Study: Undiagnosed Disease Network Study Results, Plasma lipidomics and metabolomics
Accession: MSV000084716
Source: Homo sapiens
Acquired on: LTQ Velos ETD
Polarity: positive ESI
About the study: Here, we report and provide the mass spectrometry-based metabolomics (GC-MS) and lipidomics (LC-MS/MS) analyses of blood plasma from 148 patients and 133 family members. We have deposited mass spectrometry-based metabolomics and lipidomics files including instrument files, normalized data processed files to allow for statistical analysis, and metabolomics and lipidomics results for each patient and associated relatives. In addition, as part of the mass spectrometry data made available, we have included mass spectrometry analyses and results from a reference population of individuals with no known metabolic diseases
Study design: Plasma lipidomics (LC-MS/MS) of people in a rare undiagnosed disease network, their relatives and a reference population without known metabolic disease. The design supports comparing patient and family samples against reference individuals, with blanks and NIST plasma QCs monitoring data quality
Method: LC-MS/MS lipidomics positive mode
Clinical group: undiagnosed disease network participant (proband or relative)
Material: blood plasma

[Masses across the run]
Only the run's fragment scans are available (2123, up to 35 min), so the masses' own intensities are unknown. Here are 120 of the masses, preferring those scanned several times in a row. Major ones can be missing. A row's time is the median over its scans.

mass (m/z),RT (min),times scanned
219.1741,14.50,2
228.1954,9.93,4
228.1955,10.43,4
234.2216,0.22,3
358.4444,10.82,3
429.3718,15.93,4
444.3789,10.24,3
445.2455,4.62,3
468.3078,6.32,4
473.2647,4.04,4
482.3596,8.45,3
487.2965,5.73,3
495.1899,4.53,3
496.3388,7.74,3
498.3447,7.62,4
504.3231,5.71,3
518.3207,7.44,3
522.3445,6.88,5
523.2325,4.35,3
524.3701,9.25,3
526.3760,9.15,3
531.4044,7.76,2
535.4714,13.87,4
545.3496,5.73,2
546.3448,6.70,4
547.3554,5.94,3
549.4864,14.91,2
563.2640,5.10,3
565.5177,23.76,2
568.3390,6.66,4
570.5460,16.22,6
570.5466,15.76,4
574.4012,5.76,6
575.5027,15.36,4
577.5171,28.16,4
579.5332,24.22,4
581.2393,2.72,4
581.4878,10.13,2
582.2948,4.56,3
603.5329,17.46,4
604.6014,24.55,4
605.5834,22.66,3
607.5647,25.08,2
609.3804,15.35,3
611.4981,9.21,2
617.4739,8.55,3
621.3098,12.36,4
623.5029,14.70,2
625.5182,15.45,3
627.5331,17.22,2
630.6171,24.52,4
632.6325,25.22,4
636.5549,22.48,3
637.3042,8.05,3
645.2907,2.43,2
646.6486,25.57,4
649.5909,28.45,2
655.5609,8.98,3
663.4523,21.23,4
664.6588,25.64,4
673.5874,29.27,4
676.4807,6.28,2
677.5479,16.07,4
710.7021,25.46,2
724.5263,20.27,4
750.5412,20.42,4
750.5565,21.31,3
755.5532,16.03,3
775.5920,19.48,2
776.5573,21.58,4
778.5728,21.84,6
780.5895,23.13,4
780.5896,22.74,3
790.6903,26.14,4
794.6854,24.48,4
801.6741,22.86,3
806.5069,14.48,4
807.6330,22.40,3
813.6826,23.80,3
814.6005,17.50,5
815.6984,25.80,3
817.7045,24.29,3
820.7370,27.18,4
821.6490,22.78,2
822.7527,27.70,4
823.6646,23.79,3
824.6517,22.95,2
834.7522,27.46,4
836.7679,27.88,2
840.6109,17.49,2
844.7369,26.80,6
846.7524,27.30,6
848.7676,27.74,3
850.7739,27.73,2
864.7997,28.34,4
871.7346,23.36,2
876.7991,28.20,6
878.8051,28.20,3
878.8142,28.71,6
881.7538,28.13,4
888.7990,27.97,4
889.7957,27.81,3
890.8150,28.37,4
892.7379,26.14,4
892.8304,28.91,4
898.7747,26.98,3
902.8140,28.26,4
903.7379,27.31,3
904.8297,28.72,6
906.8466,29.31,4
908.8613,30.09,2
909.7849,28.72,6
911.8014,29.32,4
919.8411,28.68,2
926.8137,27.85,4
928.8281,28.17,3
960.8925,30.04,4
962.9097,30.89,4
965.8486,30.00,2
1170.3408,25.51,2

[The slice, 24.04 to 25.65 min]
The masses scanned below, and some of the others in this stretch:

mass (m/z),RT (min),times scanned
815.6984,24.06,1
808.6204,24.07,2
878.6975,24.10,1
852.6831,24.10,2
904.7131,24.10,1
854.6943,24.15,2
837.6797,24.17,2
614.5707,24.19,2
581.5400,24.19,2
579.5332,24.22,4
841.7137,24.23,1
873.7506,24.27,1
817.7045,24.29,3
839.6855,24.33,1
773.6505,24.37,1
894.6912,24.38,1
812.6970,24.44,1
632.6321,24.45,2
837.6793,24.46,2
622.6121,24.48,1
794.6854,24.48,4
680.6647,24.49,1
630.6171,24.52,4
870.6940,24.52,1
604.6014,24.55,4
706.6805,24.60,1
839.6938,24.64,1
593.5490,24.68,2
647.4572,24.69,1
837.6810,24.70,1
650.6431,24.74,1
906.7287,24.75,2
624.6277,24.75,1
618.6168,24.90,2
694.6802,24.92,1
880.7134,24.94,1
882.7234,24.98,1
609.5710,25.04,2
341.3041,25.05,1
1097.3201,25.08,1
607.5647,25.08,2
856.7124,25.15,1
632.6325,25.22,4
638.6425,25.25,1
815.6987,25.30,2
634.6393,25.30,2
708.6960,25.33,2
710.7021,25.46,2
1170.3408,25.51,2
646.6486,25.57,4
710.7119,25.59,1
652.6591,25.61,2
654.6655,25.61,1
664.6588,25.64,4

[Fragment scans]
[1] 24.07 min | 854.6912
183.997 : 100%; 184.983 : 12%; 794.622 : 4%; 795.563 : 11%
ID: Ion formula probably C50H95NO7P+. The selected precursor is its M+2 isotope peak.

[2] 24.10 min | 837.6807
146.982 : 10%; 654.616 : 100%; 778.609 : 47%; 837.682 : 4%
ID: Probably SM 42:1;O2, C47H95N2O6P, as [M+Na]+. (p = 0.83).
Peaks:
837.682 precursor
778.609 C44H86NNaO6P+
146.982 C2H5NaO4P+

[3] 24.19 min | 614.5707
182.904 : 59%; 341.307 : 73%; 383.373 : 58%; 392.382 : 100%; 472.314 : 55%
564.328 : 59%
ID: Ion formula probably C37H76NO5+.

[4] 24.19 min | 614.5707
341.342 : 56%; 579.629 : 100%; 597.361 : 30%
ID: Ion formula probably C37H76NO5+. This scan alone may not settle the call. Much of the strong signal is not assigned to this ion.

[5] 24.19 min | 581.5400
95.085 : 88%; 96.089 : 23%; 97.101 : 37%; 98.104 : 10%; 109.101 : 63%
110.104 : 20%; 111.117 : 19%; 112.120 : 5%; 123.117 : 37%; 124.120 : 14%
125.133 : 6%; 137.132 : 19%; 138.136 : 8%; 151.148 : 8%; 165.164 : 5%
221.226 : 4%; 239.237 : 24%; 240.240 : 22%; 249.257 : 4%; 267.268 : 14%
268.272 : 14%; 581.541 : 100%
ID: Ion formula probably C37H71O4+. The selected precursor is its M+2 isotope peak. (p = 0.69)

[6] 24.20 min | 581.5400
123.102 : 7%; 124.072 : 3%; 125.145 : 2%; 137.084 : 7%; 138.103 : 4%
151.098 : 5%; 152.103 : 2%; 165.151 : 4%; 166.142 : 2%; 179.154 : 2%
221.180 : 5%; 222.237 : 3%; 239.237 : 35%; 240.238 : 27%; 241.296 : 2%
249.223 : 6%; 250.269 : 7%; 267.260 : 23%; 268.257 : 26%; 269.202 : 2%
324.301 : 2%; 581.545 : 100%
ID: Ion formula probably C37H71O4+. The selected precursor is its M+2 isotope peak.

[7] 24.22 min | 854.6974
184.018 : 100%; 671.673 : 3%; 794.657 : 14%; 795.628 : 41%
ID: Ion formula probably C50H97NO7P+. This scan alone may not settle the call. Much of the strong signal is not assigned to this ion.

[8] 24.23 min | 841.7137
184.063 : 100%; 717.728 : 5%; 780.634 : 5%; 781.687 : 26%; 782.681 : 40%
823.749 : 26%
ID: Probably SM 44:2;O2, C49H97N2O6P, as [M+H]+. This scan alone may not settle the call. (p = 0.76).
Peaks:
782.681 C47H93NO5P+
184.063 C11H8N2O+•

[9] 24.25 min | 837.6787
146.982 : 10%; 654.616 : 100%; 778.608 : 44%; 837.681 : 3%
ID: Probably SM 42:1;O2, C47H95N2O6P, as [M+Na]+. (p = 0.83).
Peaks:
837.681 precursor
778.608 C44H86NNaO6P+
146.982 C2H5NaO4P+

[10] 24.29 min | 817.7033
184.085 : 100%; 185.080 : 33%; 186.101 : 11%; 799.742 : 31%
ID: Ion formula probably C47H96N2O6P+. The selected precursor is its M+2 isotope peak. (p = 0.61)

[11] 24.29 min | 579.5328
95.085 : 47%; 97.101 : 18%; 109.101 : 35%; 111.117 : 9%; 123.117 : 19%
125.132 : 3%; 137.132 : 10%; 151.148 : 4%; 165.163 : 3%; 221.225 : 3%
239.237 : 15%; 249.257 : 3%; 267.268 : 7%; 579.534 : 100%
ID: Ion formula probably C37H71O4+.
Peaks:
579.534 precursor
267.268 C18H35O+
249.257 C18H33+
239.237 C16H31O+
221.225 C16H29+
165.163 C12H21+
151.148 C11H19+
137.132 C10H17+
125.132 C9H17+
123.117 C9H15+
111.117 C8H15+
109.101 C8H13+
97.101 C7H13+
95.085 C7H11+

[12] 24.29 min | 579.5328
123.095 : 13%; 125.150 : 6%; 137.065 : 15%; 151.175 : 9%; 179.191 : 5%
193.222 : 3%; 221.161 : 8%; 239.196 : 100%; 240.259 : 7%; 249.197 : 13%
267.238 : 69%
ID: The ion is C37H71O4+. This scan alone may not settle the call.

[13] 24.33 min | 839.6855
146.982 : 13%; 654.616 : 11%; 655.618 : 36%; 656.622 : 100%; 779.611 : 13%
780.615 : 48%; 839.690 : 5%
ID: Ion formula probably C47H95N2NaO6P+. The selected precursor is its M+2 isotope peak. (p = 0.66)

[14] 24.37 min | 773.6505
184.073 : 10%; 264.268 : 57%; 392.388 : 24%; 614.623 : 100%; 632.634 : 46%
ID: The ion is C44H90N2O6P+. (p = 1.00). Likely class: Organic phosphoric acids and derivatives.
Peaks:
632.634 C42H82NO2+
614.623 C42H80NO+
392.388 C26H50NO+
264.268 C18H34N+
184.073 C5H15NO4P+

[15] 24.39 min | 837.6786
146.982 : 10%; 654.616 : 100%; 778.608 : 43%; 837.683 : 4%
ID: Probably SM 42:1;O2, C47H95N2O6P, as [M+Na]+. (p = 0.83).
Peaks:
837.683 precursor
778.608 C44H86NNaO6P+
146.982 C2H5NaO4P+

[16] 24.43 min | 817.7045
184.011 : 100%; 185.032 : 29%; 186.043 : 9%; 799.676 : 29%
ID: Ion formula probably C47H96N2O6P+. The selected precursor is its M+2 isotope peak.

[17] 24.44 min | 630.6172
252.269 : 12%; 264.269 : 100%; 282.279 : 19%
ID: Tentatively the lipid Cer 42:2;O2 (C42H81NO3, [M+H-H2O]+). (p = 0.67).
Peaks:
282.279 C18H36NO+
264.269 C18H34N+
252.269 C17H34N+

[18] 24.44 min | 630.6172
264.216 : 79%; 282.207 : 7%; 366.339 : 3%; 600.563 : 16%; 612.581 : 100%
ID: The ion is C42H80NO2+. This scan alone may not settle the call.

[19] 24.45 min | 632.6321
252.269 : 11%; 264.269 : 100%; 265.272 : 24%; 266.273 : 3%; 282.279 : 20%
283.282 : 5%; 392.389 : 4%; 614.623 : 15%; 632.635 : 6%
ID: The ion is C42H82NO2+. (p = 1.00). Likely class: Sphingolipids.
Peaks:
632.635 precursor
614.623 C42H80NO+
392.389 C26H50NO+
282.279 C18H36NO+
264.269 C18H34N+
252.269 C17H34N+

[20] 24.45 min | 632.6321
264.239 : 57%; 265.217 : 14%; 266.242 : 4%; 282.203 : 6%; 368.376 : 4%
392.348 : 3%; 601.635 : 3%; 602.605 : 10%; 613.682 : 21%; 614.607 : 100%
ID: The ion is C42H82NO2+. This scan alone may not settle the call. Much of the strong signal is not assigned to this ion.

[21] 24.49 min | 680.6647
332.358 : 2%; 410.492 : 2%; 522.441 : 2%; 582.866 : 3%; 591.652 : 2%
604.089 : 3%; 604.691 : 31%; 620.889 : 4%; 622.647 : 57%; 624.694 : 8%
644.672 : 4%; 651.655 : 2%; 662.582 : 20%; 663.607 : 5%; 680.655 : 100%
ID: Likely inorganic or metal-containing ion. (p = 0.65)

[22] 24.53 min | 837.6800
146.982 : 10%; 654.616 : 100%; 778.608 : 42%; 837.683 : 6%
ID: Probably SM 42:1;O2, C47H95N2O6P, as [M+Na]+. (p = 0.83).
Peaks:
837.683 precursor
778.608 C44H86NNaO6P+
146.982 C2H5NaO4P+

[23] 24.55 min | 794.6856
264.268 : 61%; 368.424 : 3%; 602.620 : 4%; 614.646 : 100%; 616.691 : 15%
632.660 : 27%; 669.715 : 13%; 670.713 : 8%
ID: The ion is C48H92NO7+. This scan alone may not settle the call.

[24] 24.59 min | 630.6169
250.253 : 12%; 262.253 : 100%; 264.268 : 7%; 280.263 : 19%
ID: The ion is C42H80NO2+. (p = 1.00). Likely class: Fatty Acyls.
Peaks:
280.263 C18H34NO+
264.268 C18H34N+
262.253 C18H32N+
250.253 C17H32N+

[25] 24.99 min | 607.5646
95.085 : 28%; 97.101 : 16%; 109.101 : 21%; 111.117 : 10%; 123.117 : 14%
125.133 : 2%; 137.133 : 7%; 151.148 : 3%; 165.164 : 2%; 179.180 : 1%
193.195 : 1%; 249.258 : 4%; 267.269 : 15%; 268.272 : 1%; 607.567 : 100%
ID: The ion is C39H75O4+. (p = 1.00). Likely class: Glycerolipids.
Peaks:
607.567 precursor
267.269 C18H35O+
249.258 C18H33+
179.180 C13H23+
165.164 C12H21+
151.148 C11H19+
137.133 C10H17+
125.133 C9H17+
123.117 C9H15+
111.117 C8H15+
109.101 C8H13+
97.101 C7H13+
95.085 C7H11+

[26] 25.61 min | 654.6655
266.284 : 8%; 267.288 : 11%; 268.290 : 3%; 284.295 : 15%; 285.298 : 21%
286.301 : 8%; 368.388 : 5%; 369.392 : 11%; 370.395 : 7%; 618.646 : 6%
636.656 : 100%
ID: Ion formula probably C42H86NO3+. The selected precursor is its M+2 isotope peak.

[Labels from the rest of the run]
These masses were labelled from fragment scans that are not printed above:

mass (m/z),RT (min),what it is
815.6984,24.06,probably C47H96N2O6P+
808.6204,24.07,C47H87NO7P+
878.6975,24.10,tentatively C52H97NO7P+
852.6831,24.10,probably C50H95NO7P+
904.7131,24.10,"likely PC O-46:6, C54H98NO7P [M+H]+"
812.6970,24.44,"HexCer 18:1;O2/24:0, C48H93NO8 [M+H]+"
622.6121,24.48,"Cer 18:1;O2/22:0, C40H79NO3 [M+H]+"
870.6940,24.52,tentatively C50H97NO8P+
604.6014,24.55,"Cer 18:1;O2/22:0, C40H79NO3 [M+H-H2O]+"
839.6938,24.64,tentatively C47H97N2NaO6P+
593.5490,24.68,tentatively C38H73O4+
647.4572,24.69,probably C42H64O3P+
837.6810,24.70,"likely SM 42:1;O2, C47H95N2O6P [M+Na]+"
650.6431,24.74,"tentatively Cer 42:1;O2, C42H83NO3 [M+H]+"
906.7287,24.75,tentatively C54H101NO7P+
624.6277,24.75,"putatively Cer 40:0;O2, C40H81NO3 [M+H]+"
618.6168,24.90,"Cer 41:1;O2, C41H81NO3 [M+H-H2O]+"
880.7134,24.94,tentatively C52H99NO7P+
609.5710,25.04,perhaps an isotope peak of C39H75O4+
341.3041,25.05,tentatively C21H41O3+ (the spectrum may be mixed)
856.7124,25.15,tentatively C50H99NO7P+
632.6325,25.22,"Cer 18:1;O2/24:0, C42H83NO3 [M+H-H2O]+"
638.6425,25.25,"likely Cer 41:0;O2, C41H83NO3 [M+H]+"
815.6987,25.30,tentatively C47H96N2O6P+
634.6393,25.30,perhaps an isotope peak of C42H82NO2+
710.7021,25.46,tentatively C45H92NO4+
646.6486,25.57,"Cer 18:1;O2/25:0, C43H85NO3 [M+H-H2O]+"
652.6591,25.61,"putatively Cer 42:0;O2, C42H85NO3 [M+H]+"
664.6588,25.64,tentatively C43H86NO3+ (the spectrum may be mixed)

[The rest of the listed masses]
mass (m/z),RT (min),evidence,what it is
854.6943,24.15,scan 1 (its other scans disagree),perhaps an isotope peak of C50H95NO7P+
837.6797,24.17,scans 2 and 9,"likely SM 42:1;O2, C47H95N2O6P [M+Na]+"
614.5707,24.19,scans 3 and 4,tentatively C37H76NO5+
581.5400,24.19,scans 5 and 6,perhaps an isotope peak of C37H71O4+
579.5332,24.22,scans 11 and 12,tentatively C37H71O4+
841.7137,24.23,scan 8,"likely SM 44:2;O2, C49H97N2O6P [M+H]+"
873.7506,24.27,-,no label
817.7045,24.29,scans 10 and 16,perhaps an isotope peak of C47H96N2O6P+
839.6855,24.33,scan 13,perhaps an isotope peak of C47H95N2NaO6P+
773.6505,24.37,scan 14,C44H90N2O6P+
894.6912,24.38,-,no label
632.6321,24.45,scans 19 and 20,C42H82NO2+
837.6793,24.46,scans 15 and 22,"likely SM 42:1;O2, C47H95N2O6P [M+Na]+"
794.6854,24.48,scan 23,probably C48H92NO7+
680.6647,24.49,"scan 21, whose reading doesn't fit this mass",no label
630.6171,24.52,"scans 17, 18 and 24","tentatively Cer 42:2;O2, C42H81NO3 [M+H-H2O]+"
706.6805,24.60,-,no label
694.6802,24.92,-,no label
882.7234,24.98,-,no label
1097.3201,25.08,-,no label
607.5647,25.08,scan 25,C39H75O4+
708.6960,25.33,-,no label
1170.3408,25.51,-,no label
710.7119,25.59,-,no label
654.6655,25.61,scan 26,perhaps an isotope peak of C42H86NO3+